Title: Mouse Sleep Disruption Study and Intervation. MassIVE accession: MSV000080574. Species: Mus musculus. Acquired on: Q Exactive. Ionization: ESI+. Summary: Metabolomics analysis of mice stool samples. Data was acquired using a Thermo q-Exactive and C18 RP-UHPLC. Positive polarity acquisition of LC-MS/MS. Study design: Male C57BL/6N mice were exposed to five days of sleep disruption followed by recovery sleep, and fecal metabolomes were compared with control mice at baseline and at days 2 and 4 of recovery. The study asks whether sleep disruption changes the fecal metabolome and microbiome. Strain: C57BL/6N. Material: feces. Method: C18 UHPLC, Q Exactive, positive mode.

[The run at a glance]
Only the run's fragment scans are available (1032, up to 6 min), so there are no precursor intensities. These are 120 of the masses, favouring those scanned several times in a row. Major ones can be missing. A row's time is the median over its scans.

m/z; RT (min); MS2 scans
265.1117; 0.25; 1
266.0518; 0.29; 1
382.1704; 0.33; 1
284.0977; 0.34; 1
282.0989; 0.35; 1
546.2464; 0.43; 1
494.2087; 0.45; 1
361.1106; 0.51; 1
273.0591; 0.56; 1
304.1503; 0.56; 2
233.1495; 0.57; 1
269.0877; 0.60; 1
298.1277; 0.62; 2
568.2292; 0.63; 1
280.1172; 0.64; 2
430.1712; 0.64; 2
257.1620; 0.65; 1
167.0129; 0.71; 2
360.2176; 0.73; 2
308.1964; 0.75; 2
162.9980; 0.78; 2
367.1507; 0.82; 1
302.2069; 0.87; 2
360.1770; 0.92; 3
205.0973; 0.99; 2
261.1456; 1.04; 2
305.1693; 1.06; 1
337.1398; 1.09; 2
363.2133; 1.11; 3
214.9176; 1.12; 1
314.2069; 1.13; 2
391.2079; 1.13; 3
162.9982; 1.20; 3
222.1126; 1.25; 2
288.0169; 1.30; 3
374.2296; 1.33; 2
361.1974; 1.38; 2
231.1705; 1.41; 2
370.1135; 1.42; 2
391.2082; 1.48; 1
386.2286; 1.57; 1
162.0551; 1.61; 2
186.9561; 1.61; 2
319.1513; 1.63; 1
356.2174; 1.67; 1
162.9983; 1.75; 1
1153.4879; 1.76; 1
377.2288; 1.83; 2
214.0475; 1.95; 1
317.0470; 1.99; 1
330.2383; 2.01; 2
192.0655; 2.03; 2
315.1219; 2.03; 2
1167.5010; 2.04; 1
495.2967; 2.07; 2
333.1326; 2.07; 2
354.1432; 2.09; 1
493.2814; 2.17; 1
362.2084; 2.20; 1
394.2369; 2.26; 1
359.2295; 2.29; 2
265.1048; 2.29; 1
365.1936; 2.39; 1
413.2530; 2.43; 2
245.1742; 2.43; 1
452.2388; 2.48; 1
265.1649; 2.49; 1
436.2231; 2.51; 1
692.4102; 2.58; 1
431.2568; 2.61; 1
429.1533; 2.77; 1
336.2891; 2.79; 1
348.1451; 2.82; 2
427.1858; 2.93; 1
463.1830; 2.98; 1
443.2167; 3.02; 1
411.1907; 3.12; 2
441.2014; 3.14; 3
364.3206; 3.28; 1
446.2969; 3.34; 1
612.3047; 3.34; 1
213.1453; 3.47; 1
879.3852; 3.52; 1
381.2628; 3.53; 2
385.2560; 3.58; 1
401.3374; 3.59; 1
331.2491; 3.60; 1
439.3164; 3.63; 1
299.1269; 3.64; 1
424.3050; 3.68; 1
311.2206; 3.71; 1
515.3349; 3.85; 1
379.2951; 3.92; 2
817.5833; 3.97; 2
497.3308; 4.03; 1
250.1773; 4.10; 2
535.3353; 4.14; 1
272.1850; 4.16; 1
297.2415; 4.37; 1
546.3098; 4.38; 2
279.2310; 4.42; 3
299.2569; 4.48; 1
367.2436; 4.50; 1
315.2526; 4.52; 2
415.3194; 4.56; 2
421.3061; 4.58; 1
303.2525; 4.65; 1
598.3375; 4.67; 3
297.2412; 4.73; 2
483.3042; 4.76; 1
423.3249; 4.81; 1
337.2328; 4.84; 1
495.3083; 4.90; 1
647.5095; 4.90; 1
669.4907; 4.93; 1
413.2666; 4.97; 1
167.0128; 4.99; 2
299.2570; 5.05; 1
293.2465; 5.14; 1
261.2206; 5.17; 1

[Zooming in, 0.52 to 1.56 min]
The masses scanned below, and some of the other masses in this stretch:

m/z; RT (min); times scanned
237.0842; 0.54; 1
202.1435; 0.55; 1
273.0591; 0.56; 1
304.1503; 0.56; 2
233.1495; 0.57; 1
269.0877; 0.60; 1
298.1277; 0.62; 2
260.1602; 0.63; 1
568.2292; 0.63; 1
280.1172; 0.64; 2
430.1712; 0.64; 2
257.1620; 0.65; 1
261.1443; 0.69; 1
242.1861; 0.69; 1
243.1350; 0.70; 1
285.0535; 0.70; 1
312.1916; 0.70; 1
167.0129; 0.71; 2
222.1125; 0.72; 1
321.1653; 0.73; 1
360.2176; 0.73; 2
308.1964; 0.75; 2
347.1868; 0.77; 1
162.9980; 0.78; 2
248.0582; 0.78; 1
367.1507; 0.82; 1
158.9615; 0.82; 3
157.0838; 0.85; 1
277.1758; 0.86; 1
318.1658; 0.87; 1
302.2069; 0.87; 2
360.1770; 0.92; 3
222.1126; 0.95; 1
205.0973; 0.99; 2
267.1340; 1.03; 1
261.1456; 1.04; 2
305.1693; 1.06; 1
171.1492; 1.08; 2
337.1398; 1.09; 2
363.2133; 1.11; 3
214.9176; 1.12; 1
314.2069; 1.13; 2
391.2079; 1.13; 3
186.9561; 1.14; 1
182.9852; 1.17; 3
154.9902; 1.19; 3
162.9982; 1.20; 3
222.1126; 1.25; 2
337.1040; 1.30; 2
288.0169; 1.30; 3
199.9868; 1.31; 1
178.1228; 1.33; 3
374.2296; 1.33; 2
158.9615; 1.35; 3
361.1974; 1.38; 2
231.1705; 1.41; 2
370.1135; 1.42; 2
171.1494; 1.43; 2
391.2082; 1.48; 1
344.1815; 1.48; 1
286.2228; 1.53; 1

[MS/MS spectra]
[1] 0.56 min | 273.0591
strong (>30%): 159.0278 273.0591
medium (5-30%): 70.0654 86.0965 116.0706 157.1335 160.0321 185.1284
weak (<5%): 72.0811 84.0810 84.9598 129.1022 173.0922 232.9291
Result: C10H10N4NaO4+; most likely C10H10N4O4 as [M+Na]+. No structure assigned.
Assigned peaks: 273.0591: C10H10N4NaO4+ precursor; 159.0278: C5H4N4NaO+; 70.0654: C4H8N+
Structure candidates for C10H10N4O4 [M+Na]+, most likely first: O=c1[nH]cnc2c1ncn2C1OC(CO)C2OC21, p=0.09; O=c1[nH]cnc2c1ncn2C1OC(CO)=CC1O, p=0.03; not listed, p=0.88

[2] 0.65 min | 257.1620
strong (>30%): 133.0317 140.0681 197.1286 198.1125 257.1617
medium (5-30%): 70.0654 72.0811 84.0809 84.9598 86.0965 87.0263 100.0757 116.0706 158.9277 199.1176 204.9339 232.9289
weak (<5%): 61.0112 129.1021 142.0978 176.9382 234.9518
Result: C11H21N4O3+; most likely C11H20N4O3 as [M+H]+. No structure assigned. Class: Carboxylic acids and derivatives.
Assigned peaks: 257.1617: C11H21N4O3+ precursor; 198.1125: C10H16NO3+; 197.1286: C10H17N2O2+; 142.0978: C6H12N3O+; 129.1021: C6H13N2O+; 116.0706: C5H10NO2+; 100.0757: C5H10NO+; 86.0965: C5H12N+; 84.0809: C5H10N+; 72.0811: C4H10N+; 70.0654: C4H8N+
Structure candidates for C11H20N4O3 [M+H]+, most likely first: N=C(N)NCCCCC(=O)N1CCCC1C(=O)O (in silico), p=0.12; not listed, p=0.88

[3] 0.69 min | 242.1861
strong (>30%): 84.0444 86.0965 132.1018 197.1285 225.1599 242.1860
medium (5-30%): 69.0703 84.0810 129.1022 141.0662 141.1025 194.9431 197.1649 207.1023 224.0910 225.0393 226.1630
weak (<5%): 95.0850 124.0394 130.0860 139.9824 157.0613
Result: The ion is C12H24N3O2+. A better scan would help confirm this.
Assigned peaks: 242.1860: C12H24N3O2+ precursor; 225.1599: C12H21N2O2+; 197.1649: C11H21N2O+; 197.1285: C10H17N2O2+; 141.1025: C7H13N2O+; 141.0662: C6H9N2O2+; 132.1018: C6H14NO2+; 130.0860: C6H12NO2+; 129.1022: C6H13N2O+; 124.0394: C6H6NO2+; 95.0850: C7H11+; 86.0965: C5H12N+; 84.0810: C5H10N+; 84.0444: C4H6NO+; 69.0703: C5H9+
Structure candidates for C12H23N3O2 [M+H]+, most likely first: 3-(4-aminobutyl)-6-(2-methylpropyl)piperazine-2,5-dione, CC(C)CC1NC(=O)C(CCCCN)NC1=O, p=0.33; 3-(4-aminobutyl)-6-[(2S)-butan-2-yl]piperazine-2,5-dione, CCC(C)C1NC(=O)C(CCCCN)NC1=O (in silico), p=0.08; not listed, p=0.59

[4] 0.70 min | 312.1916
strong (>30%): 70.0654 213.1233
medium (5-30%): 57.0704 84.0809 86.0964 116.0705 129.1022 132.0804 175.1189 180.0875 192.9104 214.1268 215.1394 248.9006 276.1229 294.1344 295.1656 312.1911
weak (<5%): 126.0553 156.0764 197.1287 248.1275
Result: Tentatively Val-pro-pro, CC(C)C(N)C(=O)N1CCCC1C(=O)N1CCCC1C(=O)O or a related isomer (C15H25N3O4, [M+H]+).
Assigned peaks: 312.1911: C15H26N3O4+ precursor; 295.1656: C15H23N2O4+; 248.1275: C14H18NO3+; 215.1394: C10H19N2O3+; 213.1233: C10H17N2O3+; 197.1287: C10H17N2O2+; 156.0764: C6H10N3O2+; 132.0804: C9H10N+; 129.1022: C6H13N2O+; 126.0553: C6H8NO2+; 116.0705: C5H10NO2+; 86.0964: C5H12N+; 84.0809: C5H10N+; 70.0654: C4H8N+; 57.0704: C4H9+

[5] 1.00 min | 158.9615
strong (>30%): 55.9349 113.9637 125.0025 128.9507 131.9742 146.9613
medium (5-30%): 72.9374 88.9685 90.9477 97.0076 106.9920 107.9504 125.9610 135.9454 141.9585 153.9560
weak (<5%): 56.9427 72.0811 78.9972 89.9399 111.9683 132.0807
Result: Reads as salt cluster ion.

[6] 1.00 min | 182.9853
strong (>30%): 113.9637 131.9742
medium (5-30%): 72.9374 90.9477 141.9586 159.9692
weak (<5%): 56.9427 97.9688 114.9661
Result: Reads as inorganic or metal-containing ion.

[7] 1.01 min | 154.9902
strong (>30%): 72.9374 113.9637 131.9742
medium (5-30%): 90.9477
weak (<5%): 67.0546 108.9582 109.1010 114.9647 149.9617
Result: Reads as inorganic or metal-containing ion.

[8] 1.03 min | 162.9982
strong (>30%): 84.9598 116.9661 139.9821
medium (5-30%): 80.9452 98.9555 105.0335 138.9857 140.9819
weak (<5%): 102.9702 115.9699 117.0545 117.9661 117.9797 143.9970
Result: Reads as inorganic or metal-containing ion. A better scan would help confirm this.

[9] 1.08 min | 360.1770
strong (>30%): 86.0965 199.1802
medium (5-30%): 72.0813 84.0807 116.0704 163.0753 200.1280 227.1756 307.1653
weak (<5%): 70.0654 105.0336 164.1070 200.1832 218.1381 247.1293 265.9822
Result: Small ions: 116.0704 C5H10NO2+, 86.0965 C5H12N+, 84.0807 C5H10N+, 72.0813 C4H10N+. Commonly read as 86.0965 (leucine or isoleucine immonium), though other structures fit. Formula candidates: C15H26N3O7+ 0.33.

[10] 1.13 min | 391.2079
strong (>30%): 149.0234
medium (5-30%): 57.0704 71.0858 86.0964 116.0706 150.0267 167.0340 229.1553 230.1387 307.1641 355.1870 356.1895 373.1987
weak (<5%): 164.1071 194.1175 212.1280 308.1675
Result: Losses from the precursor: 2 H2O to 355.1870. Small ions: 116.0706 C5H10NO2+, 86.0964 C5H12N+, 71.0858 C5H11+, 57.0704 C4H9+. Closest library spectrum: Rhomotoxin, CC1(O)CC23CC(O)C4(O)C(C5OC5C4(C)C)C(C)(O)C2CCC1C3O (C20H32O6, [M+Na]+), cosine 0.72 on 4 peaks; too weak to name it.

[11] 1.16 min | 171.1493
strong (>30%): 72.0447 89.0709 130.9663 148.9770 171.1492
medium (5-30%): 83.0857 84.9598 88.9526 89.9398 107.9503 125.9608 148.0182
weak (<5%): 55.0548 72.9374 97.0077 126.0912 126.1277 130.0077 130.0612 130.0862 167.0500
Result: Best ion formula, uncertain: C9H19N2O+. Some main peaks are unassigned, so the spectrum may be mixed.

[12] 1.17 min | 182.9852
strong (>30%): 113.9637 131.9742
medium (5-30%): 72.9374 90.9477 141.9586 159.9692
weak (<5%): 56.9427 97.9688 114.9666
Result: Reads as inorganic or metal-containing ion.

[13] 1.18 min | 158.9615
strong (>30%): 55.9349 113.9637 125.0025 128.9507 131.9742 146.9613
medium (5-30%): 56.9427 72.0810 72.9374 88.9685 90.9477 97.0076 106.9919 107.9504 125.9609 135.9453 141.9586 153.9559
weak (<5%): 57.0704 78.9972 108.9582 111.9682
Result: Reads as salt cluster ion.

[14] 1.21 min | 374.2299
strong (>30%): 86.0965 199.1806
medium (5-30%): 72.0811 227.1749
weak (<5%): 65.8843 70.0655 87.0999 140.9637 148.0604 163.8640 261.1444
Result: Tentatively Ile-Ile-Glu, CCC(C)C(N)C(=O)NC(C(=O)NC(CCC(=O)O)C(=O)O)C(C)CC or a related isomer (C17H31N3O6, [M+H]+).
Assigned peaks: 261.1444: C11H21N2O5+; 227.1749: C12H23N2O2+; 199.1806: C11H23N2O+; 148.0604: C5H10NO4+; 86.0965: C5H12N+; 72.0811: C4H10N+
Structure candidates for C17H31N3O6 [M+H]+, most likely first: Ile-Ile-Glu, CCC(C)C(N)C(=O)NC(C(=O)NC(CCC(=O)O)C(=O)O)C(C)CC, p=0.16; Leu-Leu-Glu, CC(C)CC(N)C(=O)NC(CC(C)C)C(=O)NC(CCC(=O)O)C(=O)O, p=0.10; Ile-Leu-Glu, CCC(C)C(N)C(=O)NC(CC(C)C)C(=O)NC(CCC(=O)O)C(=O)O, p=0.07; Leu-Ile-Glu, CCC(C)C(NC(=O)C(N)CC(C)C)C(=O)NC(CCC(=O)O)C(=O)O, p=0.05; not listed, p=0.62

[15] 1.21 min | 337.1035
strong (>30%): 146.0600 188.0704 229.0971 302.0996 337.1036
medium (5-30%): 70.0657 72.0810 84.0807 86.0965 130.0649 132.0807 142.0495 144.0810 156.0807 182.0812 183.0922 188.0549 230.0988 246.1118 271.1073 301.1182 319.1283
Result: Best ion formula, uncertain: C18H18NaO5+. This ion alone may not settle the call. Some main peaks are unassigned, so the spectrum may be mixed.

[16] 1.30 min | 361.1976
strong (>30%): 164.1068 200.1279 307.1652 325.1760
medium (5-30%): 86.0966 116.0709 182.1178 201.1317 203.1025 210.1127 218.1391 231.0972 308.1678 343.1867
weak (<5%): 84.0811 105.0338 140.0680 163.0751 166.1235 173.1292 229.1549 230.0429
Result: C16H29N2O7+; most likely C16H28N2O7 as [M+H]+. No structure assigned.
Assigned peaks: 343.1867: C16H27N2O6+; 325.1760: C16H25N2O5+; 307.1652: C16H23N2O4+; 231.0972: C9H15N2O5+; 229.1549: C11H21N2O3+; 218.1391: C10H20NO4+; 210.1127: C11H16NO3+; 203.1025: C8H15N2O4+; 200.1279: C10H18NO3+; 182.1178: C10H16NO2+; 164.1068: C10H14NO+; 163.0751: C10H11O2+; 116.0709: C5H10NO2+; 86.0966: C5H12N+

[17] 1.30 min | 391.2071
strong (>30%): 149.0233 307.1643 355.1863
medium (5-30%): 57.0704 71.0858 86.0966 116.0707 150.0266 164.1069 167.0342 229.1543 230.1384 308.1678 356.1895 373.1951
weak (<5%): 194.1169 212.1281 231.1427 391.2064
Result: C17H31N2O8+; most likely C17H30N2O8 as [M+H]+. No structure assigned. Class: Carboxylic acids and derivatives. A better scan would help confirm this.
Assigned peaks: 391.2064: C17H31N2O8+ precursor; 373.1951: C17H29N2O7+; 355.1863: C17H27N2O6+; 307.1643: C16H23N2O4+; 230.1384: C11H20NO4+; 229.1543: C11H21N2O3+; 212.1281: C11H18NO3+; 167.0342: C8H7O4+; 164.1069: C10H14NO+; 149.0233: C8H5O3+; 116.0707: C5H10NO2+; 86.0966: C5H12N+; 71.0858: C5H11+; 57.0704: C4H9+
Structure candidates for C17H30N2O8 [M+H]+, most likely first: CC(C)CC(NCC(=O)C(O)C(O)C(O)CO)C(=O)N1CCCC1C(=O)O (in silico), p=0.12; not listed, p=0.88

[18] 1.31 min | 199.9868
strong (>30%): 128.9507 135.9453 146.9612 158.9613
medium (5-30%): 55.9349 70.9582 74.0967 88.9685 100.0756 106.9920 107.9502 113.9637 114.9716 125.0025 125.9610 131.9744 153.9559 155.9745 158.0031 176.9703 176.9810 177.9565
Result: Reads as inorganic or metal-containing ion.

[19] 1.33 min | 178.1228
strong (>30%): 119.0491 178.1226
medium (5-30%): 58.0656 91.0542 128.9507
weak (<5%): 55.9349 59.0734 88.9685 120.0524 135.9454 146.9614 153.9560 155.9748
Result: Likely trimethyl(phenacyl)azanium, C[N+](C)(C)CC(=O)c1ccccc1 (C11H16NO, [M]+). A better scan would help confirm this.
Assigned peaks: 178.1226: C11H16NO+ precursor; 119.0491: C8H7O+; 91.0542: C7H7+; 58.0656: C3H8N+ dimethyliminium
Structure candidates for C11H16NO [M]+, most likely first: trimethyl(phenacyl)azanium, C[N+](C)(C)CC(=O)c1ccccc1, p=0.72; not listed, p=0.28

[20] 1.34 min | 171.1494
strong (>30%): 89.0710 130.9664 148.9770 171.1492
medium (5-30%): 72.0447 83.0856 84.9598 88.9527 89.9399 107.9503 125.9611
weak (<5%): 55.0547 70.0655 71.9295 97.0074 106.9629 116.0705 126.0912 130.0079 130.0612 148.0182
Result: Best ion formula, uncertain: C9H19N2O+. Some main peaks are unassigned, so the spectrum may be mixed.

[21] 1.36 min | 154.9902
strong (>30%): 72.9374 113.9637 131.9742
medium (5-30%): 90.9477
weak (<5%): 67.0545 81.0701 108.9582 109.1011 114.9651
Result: Reads as inorganic or metal-containing ion.

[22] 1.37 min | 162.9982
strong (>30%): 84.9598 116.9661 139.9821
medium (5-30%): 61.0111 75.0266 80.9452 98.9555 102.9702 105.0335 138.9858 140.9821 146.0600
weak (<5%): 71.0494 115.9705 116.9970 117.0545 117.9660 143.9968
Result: Reads as inorganic or metal-containing ion. A better scan would help confirm this.

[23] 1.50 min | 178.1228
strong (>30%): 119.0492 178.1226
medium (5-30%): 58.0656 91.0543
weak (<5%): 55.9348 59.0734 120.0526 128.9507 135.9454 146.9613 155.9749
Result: Likely trimethyl(phenacyl)azanium, C[N+](C)(C)CC(=O)c1ccccc1 (C11H16NO, [M]+). A better scan would help confirm this.
Assigned peaks: 178.1226: C11H16NO+ precursor; 119.0492: C8H7O+; 91.0543: C7H7+; 58.0656: C3H8N+ dimethyliminium
Structure candidates for C11H16NO [M]+, most likely first: trimethyl(phenacyl)azanium, C[N+](C)(C)CC(=O)c1ccccc1, p=0.72; not listed, p=0.28

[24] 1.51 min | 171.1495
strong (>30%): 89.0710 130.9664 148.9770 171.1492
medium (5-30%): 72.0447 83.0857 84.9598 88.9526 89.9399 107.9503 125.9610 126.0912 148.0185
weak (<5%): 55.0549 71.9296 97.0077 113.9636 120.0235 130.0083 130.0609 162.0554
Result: Best ion formula, uncertain: C9H19N2O+. Some main peaks are unassigned, so the spectrum may be mixed.

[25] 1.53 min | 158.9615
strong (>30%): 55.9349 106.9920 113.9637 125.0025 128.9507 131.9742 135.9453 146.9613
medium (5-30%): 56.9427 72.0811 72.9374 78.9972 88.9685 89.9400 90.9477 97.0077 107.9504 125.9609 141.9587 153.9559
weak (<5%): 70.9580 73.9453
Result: Reads as salt cluster ion.

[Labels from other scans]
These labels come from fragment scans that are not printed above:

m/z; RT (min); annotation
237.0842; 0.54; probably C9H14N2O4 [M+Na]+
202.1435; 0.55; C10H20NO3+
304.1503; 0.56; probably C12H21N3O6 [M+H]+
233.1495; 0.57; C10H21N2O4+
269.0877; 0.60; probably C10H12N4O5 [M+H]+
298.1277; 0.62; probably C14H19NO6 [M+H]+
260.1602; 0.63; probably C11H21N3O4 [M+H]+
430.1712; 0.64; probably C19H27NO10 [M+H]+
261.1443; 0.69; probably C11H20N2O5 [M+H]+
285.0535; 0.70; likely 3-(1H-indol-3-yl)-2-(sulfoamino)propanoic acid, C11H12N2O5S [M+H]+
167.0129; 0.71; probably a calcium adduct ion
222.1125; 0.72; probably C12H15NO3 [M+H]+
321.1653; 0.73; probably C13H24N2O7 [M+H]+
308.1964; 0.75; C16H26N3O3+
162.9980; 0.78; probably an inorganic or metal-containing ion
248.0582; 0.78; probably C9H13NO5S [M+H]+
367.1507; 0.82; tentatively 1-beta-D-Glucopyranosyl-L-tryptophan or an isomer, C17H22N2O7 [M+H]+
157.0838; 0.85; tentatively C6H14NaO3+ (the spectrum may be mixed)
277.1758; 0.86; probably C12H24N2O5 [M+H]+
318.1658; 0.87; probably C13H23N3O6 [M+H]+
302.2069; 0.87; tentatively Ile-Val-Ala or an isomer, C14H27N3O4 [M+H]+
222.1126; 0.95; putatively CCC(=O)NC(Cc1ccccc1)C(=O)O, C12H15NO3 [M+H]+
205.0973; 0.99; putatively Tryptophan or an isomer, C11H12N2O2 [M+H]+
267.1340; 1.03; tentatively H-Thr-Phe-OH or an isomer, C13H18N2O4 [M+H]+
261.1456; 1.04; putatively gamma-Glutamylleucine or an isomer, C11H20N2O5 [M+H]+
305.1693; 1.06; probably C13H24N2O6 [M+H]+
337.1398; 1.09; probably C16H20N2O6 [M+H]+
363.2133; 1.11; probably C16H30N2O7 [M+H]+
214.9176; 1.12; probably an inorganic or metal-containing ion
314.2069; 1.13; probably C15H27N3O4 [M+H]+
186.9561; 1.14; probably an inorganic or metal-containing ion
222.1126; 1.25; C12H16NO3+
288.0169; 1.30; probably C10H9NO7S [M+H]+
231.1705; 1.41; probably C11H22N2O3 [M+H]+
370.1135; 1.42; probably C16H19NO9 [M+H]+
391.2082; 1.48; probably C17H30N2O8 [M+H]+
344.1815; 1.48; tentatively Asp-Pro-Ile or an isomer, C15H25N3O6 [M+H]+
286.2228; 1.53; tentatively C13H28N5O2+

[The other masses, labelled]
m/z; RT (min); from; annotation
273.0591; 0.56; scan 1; probably C10H10N4O4 [M+Na]+
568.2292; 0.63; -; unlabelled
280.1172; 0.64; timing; probably [M+H-H2O]+ of the molecule that gives 298.1277 (C14H19NO6)
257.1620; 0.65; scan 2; probably C11H20N4O3 [M+H]+
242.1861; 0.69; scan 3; probably C12H24N3O2+
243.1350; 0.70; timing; probably [M+H-NH3]+ of the molecule that gives 260.1602 (C11H21N3O4)
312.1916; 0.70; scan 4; tentatively Val-pro-pro or an isomer, C15H25N3O4 [M+H]+
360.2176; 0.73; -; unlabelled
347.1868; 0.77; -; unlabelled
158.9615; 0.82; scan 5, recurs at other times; probably a salt cluster ion (perhaps background, or a peak's tail)
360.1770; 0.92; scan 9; unlabelled
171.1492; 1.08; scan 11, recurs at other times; tentatively C9H19N2O+ (the spectrum may be mixed) (perhaps background, or a peak's tail)
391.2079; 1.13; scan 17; probably C17H30N2O8 [M+H]+
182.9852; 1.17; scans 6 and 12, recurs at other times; probably an inorganic or metal-containing ion (perhaps background, or a peak's tail)
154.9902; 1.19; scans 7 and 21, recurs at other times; probably an inorganic or metal-containing ion (perhaps background, or a peak's tail)
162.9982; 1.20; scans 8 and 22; probably an inorganic or metal-containing ion
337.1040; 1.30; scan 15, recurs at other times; tentatively C18H18NaO5+ (the spectrum may be mixed) (perhaps background, or a peak's tail)
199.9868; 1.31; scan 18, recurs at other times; probably an inorganic or metal-containing ion (perhaps background, or a peak's tail)
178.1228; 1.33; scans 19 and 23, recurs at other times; likely trimethyl(phenacyl)azanium, C11H16NO [M]+ (perhaps background, or a peak's tail)
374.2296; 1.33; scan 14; tentatively Ile-Ile-Glu or an isomer, C17H31N3O6 [M+H]+
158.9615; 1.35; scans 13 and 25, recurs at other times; probably a salt cluster ion (perhaps background, or a peak's tail)
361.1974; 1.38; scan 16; probably C16H28N2O7 [M+H]+
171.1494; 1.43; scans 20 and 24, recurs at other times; tentatively C9H19N2O+ (the spectrum may be mixed) (perhaps background, or a peak's tail)

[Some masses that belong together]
- At 0.62 min, 2 masses probably come from one molecule, C14H19NO6: 298.1277 [M+H]+ and 280.1172 [M+H-H2O]+.
- At 0.63 min, 2 masses probably come from one molecule, C11H21N3O4: 260.1602 [M+H]+ and 243.1350 [M+H-NH3]+.